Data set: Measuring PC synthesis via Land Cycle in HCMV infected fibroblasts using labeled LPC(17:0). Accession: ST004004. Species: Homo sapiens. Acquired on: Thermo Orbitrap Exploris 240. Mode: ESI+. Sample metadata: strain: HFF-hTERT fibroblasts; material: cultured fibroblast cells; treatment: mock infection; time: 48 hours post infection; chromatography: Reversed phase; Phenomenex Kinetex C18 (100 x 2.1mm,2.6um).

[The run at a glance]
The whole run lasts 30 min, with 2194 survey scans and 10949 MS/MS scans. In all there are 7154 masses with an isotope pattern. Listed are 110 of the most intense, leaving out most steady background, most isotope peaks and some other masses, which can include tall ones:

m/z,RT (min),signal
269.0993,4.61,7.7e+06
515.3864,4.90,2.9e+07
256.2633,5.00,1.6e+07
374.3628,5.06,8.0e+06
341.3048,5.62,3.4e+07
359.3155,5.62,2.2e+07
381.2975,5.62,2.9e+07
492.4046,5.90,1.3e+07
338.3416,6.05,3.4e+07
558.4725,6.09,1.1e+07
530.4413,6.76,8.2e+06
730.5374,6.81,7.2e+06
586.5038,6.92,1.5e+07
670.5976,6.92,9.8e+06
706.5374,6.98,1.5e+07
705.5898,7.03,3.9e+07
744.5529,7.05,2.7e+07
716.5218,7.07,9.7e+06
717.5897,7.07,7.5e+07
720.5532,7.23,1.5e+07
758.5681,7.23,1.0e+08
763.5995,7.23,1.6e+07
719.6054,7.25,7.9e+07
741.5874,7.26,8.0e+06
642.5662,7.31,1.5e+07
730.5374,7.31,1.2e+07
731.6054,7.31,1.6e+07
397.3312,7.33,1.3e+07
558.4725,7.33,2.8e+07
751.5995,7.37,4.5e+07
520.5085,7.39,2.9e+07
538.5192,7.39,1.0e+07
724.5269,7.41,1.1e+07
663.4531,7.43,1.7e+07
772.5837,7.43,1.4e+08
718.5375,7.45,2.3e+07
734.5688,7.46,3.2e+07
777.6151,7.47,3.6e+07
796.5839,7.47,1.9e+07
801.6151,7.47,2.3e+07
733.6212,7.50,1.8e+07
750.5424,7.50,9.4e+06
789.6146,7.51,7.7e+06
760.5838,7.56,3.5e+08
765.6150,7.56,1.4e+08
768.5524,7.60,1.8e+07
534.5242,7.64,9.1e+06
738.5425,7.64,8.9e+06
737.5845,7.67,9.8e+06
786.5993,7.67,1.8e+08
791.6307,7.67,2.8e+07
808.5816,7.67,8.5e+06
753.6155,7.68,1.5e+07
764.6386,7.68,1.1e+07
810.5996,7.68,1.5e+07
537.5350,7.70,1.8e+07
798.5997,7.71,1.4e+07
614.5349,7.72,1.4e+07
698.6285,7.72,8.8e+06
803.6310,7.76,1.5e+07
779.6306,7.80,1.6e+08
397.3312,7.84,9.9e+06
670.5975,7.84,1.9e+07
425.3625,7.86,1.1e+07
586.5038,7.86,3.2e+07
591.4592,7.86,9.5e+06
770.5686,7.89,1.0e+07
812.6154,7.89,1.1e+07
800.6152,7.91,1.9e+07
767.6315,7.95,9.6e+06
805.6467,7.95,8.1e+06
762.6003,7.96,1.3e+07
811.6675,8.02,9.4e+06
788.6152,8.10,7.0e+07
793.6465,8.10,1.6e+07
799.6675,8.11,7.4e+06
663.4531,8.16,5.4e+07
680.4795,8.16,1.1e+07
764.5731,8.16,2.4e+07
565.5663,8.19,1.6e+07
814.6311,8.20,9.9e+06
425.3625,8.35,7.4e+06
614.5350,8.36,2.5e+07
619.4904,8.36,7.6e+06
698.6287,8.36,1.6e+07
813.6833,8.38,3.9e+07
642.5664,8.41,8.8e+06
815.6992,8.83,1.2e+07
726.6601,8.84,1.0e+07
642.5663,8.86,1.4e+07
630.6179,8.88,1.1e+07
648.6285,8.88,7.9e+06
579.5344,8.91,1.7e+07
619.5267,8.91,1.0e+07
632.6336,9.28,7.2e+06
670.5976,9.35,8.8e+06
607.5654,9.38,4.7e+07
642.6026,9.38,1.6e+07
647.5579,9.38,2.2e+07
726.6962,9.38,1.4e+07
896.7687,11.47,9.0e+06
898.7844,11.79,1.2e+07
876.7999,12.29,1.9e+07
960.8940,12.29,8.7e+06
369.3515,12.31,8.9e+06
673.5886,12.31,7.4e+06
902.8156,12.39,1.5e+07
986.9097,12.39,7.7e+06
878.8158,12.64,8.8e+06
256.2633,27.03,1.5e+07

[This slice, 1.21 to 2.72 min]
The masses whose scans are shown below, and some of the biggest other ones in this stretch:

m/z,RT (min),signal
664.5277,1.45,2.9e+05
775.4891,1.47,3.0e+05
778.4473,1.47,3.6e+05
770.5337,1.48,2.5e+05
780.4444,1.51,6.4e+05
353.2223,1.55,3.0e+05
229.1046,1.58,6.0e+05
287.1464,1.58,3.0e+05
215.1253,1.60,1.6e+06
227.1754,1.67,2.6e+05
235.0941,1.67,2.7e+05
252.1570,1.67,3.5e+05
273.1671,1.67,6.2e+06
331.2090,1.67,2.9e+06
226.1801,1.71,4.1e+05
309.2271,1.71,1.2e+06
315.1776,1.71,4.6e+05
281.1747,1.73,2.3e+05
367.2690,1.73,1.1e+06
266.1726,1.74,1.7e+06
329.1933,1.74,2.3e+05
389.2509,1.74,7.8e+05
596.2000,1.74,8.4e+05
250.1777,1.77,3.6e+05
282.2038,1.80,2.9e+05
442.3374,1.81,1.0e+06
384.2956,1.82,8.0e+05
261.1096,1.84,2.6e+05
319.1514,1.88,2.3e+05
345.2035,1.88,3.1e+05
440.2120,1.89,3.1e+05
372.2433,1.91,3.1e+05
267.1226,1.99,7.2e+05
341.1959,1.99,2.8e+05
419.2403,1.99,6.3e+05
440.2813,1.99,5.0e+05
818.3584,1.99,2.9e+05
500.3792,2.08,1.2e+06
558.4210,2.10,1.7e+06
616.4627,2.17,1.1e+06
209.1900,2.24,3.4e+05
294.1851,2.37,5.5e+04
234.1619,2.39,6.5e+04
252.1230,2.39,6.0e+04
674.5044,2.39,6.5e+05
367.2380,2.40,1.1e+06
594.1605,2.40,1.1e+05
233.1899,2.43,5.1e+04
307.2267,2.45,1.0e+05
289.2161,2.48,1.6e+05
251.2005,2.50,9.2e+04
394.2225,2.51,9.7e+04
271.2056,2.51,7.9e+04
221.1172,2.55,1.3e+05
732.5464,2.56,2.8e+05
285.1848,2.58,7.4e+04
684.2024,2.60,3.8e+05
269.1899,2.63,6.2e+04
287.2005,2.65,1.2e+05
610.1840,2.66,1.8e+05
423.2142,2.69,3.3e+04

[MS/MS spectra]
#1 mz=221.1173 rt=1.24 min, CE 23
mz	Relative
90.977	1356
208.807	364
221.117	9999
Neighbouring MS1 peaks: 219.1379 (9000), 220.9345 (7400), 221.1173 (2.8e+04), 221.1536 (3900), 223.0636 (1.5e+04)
Tentative composition C13H17O3+. May be an in-source fragment.

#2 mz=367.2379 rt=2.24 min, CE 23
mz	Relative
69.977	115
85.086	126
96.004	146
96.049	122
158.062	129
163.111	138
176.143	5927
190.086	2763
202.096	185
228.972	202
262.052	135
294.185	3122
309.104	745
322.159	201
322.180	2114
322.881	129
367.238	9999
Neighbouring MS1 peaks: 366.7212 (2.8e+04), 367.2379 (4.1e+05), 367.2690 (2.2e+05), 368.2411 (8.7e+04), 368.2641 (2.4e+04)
Assigned ions: 322.180 C21H24NO2+, 294.185 C20H24NO+, 190.086 C11H12NO2+, 176.143 C12H18N+. 2-Benzyl-2-dimethylamino-1-(4-morpholinophenyl)-1-butanone, CCC(Cc1ccccc1)(C(=O)c1ccc(N2CCOCC2)cc1)N(C)C; C23H30N2O2, [M+H]+. No standard was run. Likely class: Oxazinanes.
Structure candidates for C23H30N2O2 [M+H]+, most likely first:
2-Benzyl-2-dimethylamino-1-(4-morpholinophenyl)-1-butanone, CCC(Cc1ccccc1)(C(=O)c1ccc(N2CCOCC2)cc1)N(C)C, p=92%
not listed, p=8%

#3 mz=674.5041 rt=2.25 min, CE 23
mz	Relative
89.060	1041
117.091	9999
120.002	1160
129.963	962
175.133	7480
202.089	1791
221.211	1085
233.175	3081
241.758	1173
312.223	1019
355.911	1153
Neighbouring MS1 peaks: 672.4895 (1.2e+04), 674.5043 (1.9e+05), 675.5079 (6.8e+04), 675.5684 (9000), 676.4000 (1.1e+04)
[M+NH4]+ of C33H68O12; a weak lead is PPG (11), CC(O)COC(C)COC(C)COC(C)COC(C)COC(C)COC(C)COC(C)COC(C)COC(C)COC(C)CO or something close to it. A better scan would help confirm this.
Structure candidates for C33H68O12 [M+NH4]+, most likely first:
PPG (11), CC(O)COC(C)COC(C)COC(C)COC(C)COC(C)COC(C)COC(C)COC(C)COC(C)COC(C)CO, p=32%
not listed, p=68%

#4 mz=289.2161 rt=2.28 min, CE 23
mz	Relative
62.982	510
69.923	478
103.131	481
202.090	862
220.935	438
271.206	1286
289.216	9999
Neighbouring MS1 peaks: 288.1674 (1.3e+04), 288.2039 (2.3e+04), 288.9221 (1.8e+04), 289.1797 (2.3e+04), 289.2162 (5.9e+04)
Losses from the precursor: H2O to 271.206. C19H29O2+; most likely C19H28O2 as [M+H]+. No structure assigned.

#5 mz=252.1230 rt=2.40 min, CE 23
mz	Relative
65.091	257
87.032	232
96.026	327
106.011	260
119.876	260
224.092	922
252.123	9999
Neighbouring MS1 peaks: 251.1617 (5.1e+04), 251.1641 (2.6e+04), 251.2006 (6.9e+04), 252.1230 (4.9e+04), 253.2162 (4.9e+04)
Losses from the precursor: C2H4 to 224.092. Tentative composition C13H18NO4+. A better scan would help confirm this.
Structure candidates for C13H17NO4 [M+H]+, most likely first:
CCOC(=O)c1cc(C(=O)OCC)c(C)nc1C, p=21%
not listed, p=79%

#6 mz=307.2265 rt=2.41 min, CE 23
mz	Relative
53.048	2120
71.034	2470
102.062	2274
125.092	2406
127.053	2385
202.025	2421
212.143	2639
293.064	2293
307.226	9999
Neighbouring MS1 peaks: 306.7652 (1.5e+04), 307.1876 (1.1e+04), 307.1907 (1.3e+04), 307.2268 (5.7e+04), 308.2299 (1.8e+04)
Tentative composition C19H31O3+. Another ion of the same compound would help confirm this.

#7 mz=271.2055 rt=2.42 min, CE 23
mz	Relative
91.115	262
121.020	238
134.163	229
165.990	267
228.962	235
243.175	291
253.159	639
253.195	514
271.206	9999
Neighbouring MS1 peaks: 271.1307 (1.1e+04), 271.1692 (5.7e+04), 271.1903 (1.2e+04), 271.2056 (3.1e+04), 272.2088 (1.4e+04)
Losses from the precursor: H2O to 253.195, C2H4 to 243.175. Tentative composition C19H27O+. Another ion of the same compound would help confirm this. The spectrum may be mixed.

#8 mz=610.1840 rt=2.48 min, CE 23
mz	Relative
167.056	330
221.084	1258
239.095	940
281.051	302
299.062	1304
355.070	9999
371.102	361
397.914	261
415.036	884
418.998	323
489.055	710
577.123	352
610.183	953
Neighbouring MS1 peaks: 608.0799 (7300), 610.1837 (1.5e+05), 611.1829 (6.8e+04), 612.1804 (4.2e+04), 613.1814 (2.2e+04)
Reads as siloxane background ion.

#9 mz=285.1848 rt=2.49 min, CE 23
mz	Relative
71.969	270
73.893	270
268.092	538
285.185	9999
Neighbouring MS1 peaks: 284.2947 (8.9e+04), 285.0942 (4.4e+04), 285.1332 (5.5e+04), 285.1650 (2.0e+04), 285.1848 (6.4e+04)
Tentative composition C19H25O2+. A better scan would help confirm this. The spectrum may be mixed.

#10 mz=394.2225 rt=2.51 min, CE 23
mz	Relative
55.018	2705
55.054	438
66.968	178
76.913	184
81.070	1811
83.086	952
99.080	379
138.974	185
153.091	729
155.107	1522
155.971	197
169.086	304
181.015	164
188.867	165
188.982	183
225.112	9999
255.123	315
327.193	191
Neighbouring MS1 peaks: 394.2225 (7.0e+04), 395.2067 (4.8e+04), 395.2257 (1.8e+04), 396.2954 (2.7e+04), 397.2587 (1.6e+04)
Assigned product ions: 225.112 C12H17O4+, 155.107 C9H15O2+, 153.091 C9H13O2+, 83.086 C6H11+, 81.070 C6H9+, 55.018 C3H3O+. Tentative composition C21H32NO6+.

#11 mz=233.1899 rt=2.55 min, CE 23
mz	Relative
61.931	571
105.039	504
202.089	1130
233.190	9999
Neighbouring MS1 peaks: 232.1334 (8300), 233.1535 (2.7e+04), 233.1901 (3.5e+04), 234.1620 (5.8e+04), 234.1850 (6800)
Tentative composition C16H25O+.

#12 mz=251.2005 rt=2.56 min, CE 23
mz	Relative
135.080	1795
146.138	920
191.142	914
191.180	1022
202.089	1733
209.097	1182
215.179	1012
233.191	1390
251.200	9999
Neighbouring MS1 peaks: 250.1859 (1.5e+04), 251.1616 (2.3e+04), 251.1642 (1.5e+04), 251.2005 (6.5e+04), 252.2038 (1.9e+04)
Losses from the precursor: H2O to 233.191, 2 H2O to 215.179, C2H4O2 to 191.180. Assigned product ions: 233.191 C16H25O+, 215.179 C16H23+, 191.180 C14H23+, 191.142 C13H19O+, 135.080 C9H11O+. Tentatively Sclareolide, CC1(C)CCCC2(C)C1CCC1(C)OC(=O)CC12 (C16H26O2, [M+H]+).
Structure candidates for C16H26O2 [M+H]+, most likely first:
Sclareolide, CC1(C)CCCC2(C)C1CCC1(C)OC(=O)CC12, p=52%
CC1CC(=O)C2(C)C1CC1CCC2(C)OC1(C)C, p=11%
CC1CCC2C(C)(C)CCCC23OC(=O)CC13C, p=4%
not listed, p=33%

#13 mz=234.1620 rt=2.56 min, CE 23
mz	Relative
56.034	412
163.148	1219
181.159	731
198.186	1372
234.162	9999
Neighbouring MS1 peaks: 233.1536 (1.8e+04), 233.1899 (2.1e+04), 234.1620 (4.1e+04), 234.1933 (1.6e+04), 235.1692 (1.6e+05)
Losses from the precursor: HCl to 198.186. Tentative composition C12H25ClNO+. A better scan would help confirm this.

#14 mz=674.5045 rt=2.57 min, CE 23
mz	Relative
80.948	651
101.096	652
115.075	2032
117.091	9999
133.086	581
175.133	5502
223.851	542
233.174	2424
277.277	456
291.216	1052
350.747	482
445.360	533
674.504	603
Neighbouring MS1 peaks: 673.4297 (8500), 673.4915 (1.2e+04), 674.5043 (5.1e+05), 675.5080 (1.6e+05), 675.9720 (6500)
Assigned ions: 175.133 C9H19O3+, 117.091 C6H13O2+. Tentatively PPG (11), CC(O)COC(C)COC(C)COC(C)COC(C)COC(C)COC(C)COC(C)COC(C)COC(C)COC(C)CO (C33H68O12, [M+NH4]+).
Structure candidates for C33H68O12 [M+NH4]+, most likely first:
PPG (11), CC(O)COC(C)COC(C)COC(C)COC(C)COC(C)COC(C)COC(C)COC(C)COC(C)COC(C)CO, p=70%
not listed, p=30%

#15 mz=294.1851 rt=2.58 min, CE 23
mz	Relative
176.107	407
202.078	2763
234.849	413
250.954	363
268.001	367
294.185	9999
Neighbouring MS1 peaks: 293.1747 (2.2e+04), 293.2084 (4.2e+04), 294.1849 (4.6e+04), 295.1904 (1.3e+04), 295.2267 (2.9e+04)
Tentative composition C20H24NO+.

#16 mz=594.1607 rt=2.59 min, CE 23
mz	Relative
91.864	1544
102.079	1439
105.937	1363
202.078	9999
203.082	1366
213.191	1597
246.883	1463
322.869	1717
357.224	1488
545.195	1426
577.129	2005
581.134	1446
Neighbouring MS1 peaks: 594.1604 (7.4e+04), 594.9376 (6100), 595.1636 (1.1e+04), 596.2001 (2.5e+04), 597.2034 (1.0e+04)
Tentative composition C30H28NO12+. A better scan would help confirm this. Much of the strong signal is not assigned to this ion.

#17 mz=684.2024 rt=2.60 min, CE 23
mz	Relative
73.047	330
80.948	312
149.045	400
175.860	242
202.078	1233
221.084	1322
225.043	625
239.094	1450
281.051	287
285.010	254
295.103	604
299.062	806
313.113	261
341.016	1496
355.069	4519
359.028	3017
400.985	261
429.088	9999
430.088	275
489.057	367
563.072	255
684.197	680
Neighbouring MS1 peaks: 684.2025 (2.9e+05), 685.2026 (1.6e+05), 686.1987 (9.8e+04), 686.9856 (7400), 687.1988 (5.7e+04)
Reads as siloxane background ion.

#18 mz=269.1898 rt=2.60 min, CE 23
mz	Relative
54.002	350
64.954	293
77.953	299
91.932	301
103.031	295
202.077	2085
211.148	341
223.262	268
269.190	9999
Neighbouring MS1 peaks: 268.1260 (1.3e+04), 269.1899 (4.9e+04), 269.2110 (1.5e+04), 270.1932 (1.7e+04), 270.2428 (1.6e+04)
Composition C19H25O+; not identified further. Another ion of the same compound would help confirm this.

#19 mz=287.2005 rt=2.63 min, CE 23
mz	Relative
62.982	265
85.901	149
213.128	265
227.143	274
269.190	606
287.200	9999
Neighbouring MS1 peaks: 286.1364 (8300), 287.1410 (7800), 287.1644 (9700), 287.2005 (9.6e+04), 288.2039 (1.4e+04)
Losses from the precursor: H2O to 269.190. Assigned product ions: 269.190 C19H25O+, 227.143 C16H19O+, 213.128 C15H17O+. C19H27O2+; most likely C19H26O2 as [M+H]+. No structure assigned.

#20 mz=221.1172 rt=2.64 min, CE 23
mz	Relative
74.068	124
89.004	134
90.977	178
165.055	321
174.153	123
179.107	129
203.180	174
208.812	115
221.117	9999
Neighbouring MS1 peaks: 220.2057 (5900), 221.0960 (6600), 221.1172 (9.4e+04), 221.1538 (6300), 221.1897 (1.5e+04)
Losses from the precursor: C2H2O to 179.107, C4H8 to 165.055. Composition C13H17O3+; not identified further. A better scan would help confirm this.

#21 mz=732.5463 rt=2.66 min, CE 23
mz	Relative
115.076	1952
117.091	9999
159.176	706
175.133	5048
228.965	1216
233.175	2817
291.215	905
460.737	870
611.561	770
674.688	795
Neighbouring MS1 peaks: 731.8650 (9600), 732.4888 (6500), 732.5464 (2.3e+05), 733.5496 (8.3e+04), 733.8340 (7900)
Assigned product ions: 233.175 C12H25O4+, 175.133 C9H19O3+, 117.091 C6H13O2+. [M+NH4]+ of C36H74O13, probably PPG (12), CC(O)COC(C)COC(C)COC(C)COC(C)COC(C)COC(C)COC(C)COC(C)COC(C)COC(C)COC(C)CO.
Structure candidates for C36H74O13 [M+NH4]+, most likely first:
PPG (12), CC(O)COC(C)COC(C)COC(C)COC(C)COC(C)COC(C)COC(C)COC(C)COC(C)COC(C)COC(C)CO, p=87%
not listed, p=13%

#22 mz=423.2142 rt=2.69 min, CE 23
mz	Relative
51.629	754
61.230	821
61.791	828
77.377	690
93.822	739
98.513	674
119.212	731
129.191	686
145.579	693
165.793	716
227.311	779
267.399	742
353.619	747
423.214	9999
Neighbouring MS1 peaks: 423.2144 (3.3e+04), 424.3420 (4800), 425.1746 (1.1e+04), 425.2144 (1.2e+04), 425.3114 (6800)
Tentative composition C24H32NaO5+. Another ion of the same compound would help confirm this.

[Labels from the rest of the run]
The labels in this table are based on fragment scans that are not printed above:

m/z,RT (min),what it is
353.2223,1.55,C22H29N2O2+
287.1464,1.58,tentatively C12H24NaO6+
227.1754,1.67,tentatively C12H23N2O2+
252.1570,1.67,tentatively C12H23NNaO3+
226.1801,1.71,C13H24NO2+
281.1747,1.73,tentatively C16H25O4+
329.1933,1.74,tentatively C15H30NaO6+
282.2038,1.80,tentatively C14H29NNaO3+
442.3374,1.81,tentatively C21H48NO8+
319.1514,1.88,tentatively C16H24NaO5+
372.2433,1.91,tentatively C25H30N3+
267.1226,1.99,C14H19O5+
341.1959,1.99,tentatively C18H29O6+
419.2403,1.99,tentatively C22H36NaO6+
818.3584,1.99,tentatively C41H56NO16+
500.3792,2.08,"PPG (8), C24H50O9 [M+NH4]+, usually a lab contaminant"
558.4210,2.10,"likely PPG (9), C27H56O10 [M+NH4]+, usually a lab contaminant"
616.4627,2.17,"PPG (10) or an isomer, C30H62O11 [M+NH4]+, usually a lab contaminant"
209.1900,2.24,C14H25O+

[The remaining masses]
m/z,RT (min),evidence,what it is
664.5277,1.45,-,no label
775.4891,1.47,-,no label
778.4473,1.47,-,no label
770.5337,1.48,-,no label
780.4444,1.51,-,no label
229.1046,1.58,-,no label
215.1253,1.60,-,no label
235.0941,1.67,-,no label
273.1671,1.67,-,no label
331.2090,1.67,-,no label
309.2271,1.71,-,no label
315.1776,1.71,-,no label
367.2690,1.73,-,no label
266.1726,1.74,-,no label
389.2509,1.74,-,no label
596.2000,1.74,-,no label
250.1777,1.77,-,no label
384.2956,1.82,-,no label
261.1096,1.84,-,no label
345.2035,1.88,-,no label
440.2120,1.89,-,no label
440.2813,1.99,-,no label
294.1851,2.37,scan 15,tentatively C20H24NO+
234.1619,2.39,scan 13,tentatively C12H25ClNO+
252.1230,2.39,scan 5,tentatively C13H18NO4+
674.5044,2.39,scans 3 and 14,"tentatively PPG (11) or an isomer, C33H68O12 [M+NH4]+, usually a lab contaminant"
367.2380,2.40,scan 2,"2-Benzyl-2-dimethylamino-1-(4-morpholinophenyl)-1-butanone, C23H30N2O2 [M+H]+, usually a lab contaminant"
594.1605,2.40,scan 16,tentatively C30H28NO12+ (the spectrum may be mixed)
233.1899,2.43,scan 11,tentatively C16H25O+
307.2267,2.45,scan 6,tentatively C19H31O3+
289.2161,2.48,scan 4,probably C19H28O2 [M+H]+
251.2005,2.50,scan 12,"tentatively Sclareolide, C16H26O2 [M+H]+"
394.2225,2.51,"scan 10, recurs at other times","tentatively C21H32NO6+ (perhaps background, or a peak's tail)"
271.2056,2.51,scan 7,tentatively C19H27O+ (the spectrum may be mixed)
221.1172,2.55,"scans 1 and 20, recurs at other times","tentatively C13H17O3+ (perhaps background, or a peak's tail)"
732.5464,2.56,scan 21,"likely PPG (12), C36H74O13 [M+NH4]+, usually a lab contaminant"
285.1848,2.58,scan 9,tentatively C19H25O2+ (the spectrum may be mixed)
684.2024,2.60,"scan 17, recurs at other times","probably a siloxane background ion (perhaps background, or a peak's tail)"
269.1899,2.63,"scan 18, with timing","C19H25O+, probably an in-source fragment of the molecule that gives 287.2005 (C19H26O2)"
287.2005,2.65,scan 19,probably C19H26O2 [M+H]+
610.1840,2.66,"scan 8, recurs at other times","probably a siloxane background ion (perhaps background, or a peak's tail)"
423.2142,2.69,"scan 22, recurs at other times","tentatively C24H32NaO5+ (perhaps background, or a peak's tail)"

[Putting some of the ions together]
- At 2.65 min, 2 masses probably come from one molecule, C19H26O2: 287.2005 [M+H]+ and 269.1899 fragment.